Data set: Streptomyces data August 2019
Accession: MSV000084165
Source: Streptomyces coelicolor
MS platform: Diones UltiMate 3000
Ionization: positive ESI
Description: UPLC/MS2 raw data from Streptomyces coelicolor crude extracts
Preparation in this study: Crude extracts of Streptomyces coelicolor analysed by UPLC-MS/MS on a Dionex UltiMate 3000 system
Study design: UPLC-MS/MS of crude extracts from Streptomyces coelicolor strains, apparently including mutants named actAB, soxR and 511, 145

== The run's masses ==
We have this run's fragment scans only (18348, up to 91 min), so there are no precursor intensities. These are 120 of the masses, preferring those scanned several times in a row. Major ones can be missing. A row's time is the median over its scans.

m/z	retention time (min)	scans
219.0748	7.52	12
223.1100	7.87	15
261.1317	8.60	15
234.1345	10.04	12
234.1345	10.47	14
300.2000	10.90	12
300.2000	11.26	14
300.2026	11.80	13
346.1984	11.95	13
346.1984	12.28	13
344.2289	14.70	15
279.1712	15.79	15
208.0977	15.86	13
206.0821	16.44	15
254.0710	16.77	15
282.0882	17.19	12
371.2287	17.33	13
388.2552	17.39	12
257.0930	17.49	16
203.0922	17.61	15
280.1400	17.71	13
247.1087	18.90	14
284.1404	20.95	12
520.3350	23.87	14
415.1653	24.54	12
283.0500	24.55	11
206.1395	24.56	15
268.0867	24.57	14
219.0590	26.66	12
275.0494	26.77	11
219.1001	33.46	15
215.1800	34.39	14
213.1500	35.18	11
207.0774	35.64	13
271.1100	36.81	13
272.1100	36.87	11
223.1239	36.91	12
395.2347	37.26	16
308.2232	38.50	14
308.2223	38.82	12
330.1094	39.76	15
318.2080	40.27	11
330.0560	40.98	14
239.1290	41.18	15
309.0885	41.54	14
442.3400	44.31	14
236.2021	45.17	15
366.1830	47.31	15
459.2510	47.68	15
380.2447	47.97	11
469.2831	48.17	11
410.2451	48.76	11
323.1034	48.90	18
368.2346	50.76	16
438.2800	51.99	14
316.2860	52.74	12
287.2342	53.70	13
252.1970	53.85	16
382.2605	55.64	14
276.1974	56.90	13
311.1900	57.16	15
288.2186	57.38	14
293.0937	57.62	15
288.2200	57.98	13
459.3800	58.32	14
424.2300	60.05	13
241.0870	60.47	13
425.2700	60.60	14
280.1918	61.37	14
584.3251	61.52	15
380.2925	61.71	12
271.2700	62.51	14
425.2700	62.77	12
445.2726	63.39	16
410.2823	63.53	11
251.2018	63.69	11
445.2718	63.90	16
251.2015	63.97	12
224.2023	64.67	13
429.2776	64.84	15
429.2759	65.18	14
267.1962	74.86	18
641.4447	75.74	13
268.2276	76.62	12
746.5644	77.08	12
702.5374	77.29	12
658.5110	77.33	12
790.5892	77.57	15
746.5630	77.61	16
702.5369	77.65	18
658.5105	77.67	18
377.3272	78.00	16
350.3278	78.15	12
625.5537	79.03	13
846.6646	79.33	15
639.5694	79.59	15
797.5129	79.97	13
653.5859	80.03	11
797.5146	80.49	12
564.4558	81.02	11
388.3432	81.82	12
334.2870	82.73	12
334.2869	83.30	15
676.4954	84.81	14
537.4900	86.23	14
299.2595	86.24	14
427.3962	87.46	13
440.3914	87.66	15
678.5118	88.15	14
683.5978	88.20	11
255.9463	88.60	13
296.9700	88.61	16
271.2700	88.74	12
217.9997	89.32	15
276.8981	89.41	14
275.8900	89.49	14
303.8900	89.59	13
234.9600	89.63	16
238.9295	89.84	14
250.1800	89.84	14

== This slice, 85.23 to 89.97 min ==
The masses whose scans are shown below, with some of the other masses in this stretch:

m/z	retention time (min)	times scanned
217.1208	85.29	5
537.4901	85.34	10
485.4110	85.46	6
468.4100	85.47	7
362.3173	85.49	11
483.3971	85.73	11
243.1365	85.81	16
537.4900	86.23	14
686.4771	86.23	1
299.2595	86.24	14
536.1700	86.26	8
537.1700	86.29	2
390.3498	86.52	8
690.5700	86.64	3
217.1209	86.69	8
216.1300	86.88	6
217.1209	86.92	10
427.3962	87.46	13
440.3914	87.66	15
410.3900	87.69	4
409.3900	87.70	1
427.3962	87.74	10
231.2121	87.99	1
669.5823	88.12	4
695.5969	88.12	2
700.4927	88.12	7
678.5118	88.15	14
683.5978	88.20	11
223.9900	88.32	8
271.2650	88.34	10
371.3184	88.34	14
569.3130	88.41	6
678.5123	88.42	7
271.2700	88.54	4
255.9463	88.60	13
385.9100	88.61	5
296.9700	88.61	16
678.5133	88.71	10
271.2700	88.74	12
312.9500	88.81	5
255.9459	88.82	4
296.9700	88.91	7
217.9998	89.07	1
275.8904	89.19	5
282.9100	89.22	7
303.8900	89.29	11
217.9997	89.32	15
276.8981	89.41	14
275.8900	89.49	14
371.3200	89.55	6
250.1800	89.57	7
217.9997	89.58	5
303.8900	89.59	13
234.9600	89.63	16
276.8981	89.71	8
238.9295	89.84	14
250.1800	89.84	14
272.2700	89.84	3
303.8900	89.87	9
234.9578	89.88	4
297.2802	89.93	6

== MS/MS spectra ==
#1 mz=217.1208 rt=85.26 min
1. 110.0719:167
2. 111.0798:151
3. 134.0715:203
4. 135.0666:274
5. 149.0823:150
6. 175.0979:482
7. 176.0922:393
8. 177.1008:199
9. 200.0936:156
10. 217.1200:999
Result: Tentative composition C10H13N6+.
Annotated peaks:
- 217.1200 = C10H13N6+ (precursor)
- 200.0936 = C10H10N5+
- 175.0979 = C9H11N4+
- 149.0823 = C7H9N4+
- 135.0666 = C6H7N4+
- 134.0715 = C7H8N3+
- 110.0719 = C5H8N3+

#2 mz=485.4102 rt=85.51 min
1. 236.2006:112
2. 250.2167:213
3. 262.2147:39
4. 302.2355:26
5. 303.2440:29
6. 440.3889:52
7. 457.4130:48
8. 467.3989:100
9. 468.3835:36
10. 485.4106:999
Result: Precursor loses NH3 to 468.3835, CH3NO to 440.3889. No formula scored well. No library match.

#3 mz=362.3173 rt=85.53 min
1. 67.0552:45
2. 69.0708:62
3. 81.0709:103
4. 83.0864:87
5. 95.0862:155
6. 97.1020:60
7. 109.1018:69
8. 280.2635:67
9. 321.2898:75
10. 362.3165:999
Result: Ranked ion formulas (unconfirmed): C22H40N3O+ 0.81. If right, neutral C22H39N3O, [M+H]+. Assuming C22H40N3O+: assigned product ions: 109.1018 C8H13+, 97.1020 C7H13+, 95.0862 C7H11+, 83.0864 C6H11+, 81.0709 C6H9+, 69.0708 C5H9+, 67.0552 C5H7+. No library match.

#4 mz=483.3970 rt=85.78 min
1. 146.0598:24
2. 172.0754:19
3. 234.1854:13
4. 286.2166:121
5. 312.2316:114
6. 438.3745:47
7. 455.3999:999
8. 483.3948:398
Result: Ranked ion formulas (unconfirmed): C27H57NaO3P+ 0.12. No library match.

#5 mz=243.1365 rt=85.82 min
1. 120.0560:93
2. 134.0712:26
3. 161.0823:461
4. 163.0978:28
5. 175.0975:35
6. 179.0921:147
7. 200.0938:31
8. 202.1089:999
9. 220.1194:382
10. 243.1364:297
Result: Ion formula C12H15N6+; adduct and structure open. Another ion of the same compound would help confirm this.

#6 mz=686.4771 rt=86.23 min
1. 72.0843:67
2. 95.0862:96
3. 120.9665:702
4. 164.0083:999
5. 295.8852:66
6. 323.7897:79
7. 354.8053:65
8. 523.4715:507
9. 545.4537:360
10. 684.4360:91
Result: Likely the lipid PE 30:0 (C35H70NO8P, [M+Na]+). Another ion of the same compound would help confirm this.
Annotated peaks:
- 523.4715 = C31H64NaO4+
- 95.0862 = C7H11+

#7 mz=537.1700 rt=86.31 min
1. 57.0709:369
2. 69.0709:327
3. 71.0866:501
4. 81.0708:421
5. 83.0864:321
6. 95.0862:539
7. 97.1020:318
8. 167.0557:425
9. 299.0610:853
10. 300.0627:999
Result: By mass alone: 97.1020 C7H13+, 95.0862 C7H11+, 83.0864 C6H11+, 81.0708 C6H9+, 71.0866 C5H11+, 69.0709 C5H9+. No formula scored well. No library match.

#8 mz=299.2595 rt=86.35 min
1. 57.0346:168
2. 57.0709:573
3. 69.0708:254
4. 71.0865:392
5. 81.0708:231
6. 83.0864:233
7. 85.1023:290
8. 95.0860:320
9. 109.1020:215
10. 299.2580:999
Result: By mass alone: 109.1020 C8H13+, 95.0860 C7H11+, 85.1023 C6H13+, 83.0864 C6H11+, 81.0708 C6H9+, 71.0865 C5H11+, 69.0708 C5H9+. No formula scored well. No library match.

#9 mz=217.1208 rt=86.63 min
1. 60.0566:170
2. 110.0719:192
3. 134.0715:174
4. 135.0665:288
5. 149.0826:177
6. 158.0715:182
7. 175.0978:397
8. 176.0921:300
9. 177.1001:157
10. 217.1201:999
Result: Tentative composition C10H13N6+.
Annotated peaks:
- 217.1201 = C10H13N6+ (precursor)
- 158.0715 = C9H8N3+
- 149.0826 = C7H9N4+
- 135.0665 = C6H7N4+
- 134.0715 = C7H8N3+
- 110.0719 = C5H8N3+

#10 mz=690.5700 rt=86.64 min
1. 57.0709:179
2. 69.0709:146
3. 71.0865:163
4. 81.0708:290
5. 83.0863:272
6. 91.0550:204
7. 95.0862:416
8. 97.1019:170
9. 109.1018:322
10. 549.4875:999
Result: Likely formula C42H72O6 ([M+NH4]+, ion C42H76NO6+).
Annotated peaks:
- 109.1018 = C8H13+
- 97.1019 = C7H13+
- 95.0862 = C7H11+
- 91.0550 = C7H7+
- 83.0863 = C6H11+
- 81.0708 = C6H9+
- 71.0865 = C5H11+
- 69.0709 = C5H9+
- 57.0709 = C4H9+
Candidates for C42H72O6 [M+NH4]+, with the chance of each:
- 0.10 CCCCCCCCCCCCCCCC(=O)OCC(COC(=O)Cc1ccccc1)OC(=O)CCCCCCCCCCCCCC (in silico)
- 0.03 CCCCCCCCCCCCCCCC(=O)OCC(COC(=O)c1ccccc1)OC(=O)CCCCCCCCCCCCCCC (in silico)
- 0.87 something else

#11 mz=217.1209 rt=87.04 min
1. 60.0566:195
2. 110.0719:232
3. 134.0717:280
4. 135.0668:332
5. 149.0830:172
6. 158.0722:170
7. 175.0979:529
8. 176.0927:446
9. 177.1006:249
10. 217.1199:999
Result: Tentative composition C10H13N6+.
Annotated peaks:
- 217.1199 = C10H13N6+ (precursor)
- 175.0979 = C9H11N4+
- 158.0722 = C9H8N3+
- 149.0830 = C7H9N4+
- 135.0668 = C6H7N4+
- 134.0717 = C7H8N3+
- 110.0719 = C5H8N3+

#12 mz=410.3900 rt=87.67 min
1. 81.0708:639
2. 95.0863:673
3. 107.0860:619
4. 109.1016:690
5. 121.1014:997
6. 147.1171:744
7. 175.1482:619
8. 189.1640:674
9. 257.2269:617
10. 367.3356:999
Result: By mass alone: 147.1171 C11H15+, 121.1014 C9H13+, 109.1016 C8H13+, 107.0860 C8H11+, 95.0863 C7H11+, 81.0708 C6H9+. No formula scored well. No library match.

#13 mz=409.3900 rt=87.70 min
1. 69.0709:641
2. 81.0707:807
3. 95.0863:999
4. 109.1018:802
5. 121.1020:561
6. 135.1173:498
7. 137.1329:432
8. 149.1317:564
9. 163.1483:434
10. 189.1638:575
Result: By mass alone: 137.1329 C10H17+, 135.1173 C10H15+, 121.1020 C9H13+, 109.1018 C8H13+, 95.0863 C7H11+, 81.0707 C6H9+, 69.0709 C5H9+. No formula scored well. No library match.

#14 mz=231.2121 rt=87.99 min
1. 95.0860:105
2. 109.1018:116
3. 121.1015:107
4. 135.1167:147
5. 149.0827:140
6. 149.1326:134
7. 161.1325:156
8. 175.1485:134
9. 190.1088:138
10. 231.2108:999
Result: Tentative composition C17H27+.
Annotated peaks:
- 231.2108 = C17H27+ (precursor)
- 175.1485 = C13H19+
- 161.1325 = C12H17+
- 149.1326 = C11H17+
- 135.1167 = C10H15+
- 121.1015 = C9H13+
- 109.1018 = C8H13+
- 95.0860 = C7H11+

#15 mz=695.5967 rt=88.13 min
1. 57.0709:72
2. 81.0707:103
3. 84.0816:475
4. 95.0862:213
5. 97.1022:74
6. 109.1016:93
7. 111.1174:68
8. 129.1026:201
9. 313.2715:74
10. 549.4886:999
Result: By mass alone: 111.1174 C8H15+, 109.1016 C8H13+, 97.1022 C7H13+, 95.0862 C7H11+, 84.0816 C5H10N+, 81.0707 C6H9+. Ranked ion formulas (unconfirmed): C41H79N2O6+ 0.47. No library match.

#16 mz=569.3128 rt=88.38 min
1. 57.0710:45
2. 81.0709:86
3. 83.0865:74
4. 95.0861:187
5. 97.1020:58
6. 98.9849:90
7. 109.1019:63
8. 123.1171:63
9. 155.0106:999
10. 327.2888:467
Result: Tentatively the lipid LPI 17:0 (C26H51O12P, [M+H-H2O]+).
Annotated peaks:
- 155.0106 = C3H8O5P+
- 123.1171 = C9H15+
- 109.1019 = C8H13+
- 98.9849 = H4O4P+
- 97.1020 = C7H13+
- 95.0861 = C7H11+
- 83.0865 = C6H11+
- 81.0709 = C6H9+
- 57.0710 = C4H9+

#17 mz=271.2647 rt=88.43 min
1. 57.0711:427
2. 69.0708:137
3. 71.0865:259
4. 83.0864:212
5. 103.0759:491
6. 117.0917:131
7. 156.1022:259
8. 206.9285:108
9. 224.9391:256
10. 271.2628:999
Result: By mass alone: 117.0917 C6H13O2+, 103.0759 C5H11O2+, 83.0864 C6H11+, 71.0865 C5H11+, 69.0708 C5H9+. No formula scored well. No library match.

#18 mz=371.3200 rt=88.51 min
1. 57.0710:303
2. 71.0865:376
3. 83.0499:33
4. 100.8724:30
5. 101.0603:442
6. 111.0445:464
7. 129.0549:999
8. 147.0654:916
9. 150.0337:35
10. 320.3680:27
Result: By mass alone: 111.0445 C6H7O2+, 101.0603 C5H9O2+, 71.0865 C5H11+. No formula scored well. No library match.

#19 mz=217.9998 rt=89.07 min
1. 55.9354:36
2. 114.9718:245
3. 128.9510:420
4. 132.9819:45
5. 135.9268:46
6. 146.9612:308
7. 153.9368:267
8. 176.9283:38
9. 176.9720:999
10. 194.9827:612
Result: Likely inorganic or metal-containing ion.

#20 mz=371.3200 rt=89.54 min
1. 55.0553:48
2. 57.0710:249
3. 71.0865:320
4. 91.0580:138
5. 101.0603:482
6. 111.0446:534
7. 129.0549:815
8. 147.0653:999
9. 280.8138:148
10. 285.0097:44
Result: By mass alone: 111.0446 C6H7O2+, 101.0603 C5H9O2+, 71.0865 C5H11+. No formula scored well. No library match.

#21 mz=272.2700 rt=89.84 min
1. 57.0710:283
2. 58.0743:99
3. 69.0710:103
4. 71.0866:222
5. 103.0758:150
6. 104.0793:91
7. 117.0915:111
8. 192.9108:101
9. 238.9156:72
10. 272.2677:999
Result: By mass alone: 71.0866 C5H11+. No formula scored well. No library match.

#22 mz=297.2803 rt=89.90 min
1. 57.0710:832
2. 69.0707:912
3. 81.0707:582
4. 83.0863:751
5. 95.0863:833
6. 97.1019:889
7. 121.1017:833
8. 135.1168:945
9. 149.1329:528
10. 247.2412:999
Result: Ion formula C19H37O2+; adduct and structure open.
Annotated peaks:
- 149.1329 = C11H17+
- 135.1168 = C10H15+
- 121.1017 = C9H13+
- 97.1019 = C7H13+
- 95.0863 = C7H11+
- 83.0863 = C6H11+
- 81.0707 = C6H9+
- 69.0707 = C5H9+
- 57.0710 = C4H9+

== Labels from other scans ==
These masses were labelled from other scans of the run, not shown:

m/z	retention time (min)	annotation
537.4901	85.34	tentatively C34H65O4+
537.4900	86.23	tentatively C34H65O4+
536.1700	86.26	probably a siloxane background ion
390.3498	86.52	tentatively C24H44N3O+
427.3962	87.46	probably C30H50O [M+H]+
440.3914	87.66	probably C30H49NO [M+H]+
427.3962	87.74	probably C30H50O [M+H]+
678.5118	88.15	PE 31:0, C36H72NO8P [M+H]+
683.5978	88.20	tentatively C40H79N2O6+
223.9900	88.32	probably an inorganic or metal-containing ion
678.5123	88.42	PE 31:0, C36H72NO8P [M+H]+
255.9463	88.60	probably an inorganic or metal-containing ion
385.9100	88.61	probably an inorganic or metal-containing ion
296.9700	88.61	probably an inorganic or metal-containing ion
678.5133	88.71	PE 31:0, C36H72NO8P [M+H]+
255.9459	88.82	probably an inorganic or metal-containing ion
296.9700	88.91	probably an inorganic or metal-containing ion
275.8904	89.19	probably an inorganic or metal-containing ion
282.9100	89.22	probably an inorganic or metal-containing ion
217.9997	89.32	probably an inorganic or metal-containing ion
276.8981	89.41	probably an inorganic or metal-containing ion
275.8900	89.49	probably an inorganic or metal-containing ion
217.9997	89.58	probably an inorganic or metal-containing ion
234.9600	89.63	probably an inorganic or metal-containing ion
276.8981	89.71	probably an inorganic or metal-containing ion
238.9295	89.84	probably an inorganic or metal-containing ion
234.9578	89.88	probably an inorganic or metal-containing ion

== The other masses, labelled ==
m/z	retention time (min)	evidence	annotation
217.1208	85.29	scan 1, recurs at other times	tentatively C10H13N6+ (perhaps background, or a peak's tail)
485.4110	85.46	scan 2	unlabelled
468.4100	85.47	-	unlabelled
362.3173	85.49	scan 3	unlabelled
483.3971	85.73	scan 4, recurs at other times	unlabelled (perhaps background, or a peak's tail)
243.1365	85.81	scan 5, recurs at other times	probably C12H15N6+ (perhaps background, or a peak's tail)
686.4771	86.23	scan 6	likely PE 30:0, C35H70NO8P [M+Na]+
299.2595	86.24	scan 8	unlabelled
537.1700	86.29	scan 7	unlabelled
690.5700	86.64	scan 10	probably C42H72O6 [M+NH4]+
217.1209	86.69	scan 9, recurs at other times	tentatively C10H13N6+ (perhaps background, or a peak's tail)
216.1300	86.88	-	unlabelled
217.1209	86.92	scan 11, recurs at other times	tentatively C10H13N6+ (perhaps background, or a peak's tail)
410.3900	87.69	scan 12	unlabelled
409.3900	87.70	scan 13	unlabelled
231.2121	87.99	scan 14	tentatively C17H27+
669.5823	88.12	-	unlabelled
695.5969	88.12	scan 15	unlabelled
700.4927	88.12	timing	probably [M+Na]+ of the molecule that gives 678.5118 (PE 31:0)
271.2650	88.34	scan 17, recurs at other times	unlabelled (perhaps background, or a peak's tail)
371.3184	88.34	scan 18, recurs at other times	unlabelled (perhaps background, or a peak's tail)
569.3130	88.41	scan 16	tentatively LPI 17:0, C26H51O12P [M+H-H2O]+
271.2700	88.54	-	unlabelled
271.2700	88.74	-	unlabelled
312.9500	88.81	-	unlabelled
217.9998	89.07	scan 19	probably an inorganic or metal-containing ion
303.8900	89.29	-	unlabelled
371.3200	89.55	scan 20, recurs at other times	unlabelled (perhaps background, or a peak's tail)
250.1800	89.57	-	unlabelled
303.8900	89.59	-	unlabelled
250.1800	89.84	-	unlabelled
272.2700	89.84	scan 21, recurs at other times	unlabelled (perhaps background, or a peak's tail)
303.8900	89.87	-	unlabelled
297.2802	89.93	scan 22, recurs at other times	C19H37O2+ (perhaps background, or a peak's tail)

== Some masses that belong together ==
- At 88.15 min, 2 masses probably come from one molecule, PE 31:0 (C36H72NO8P): 678.5118 [M+H]+ and 700.4927 [M+Na]+.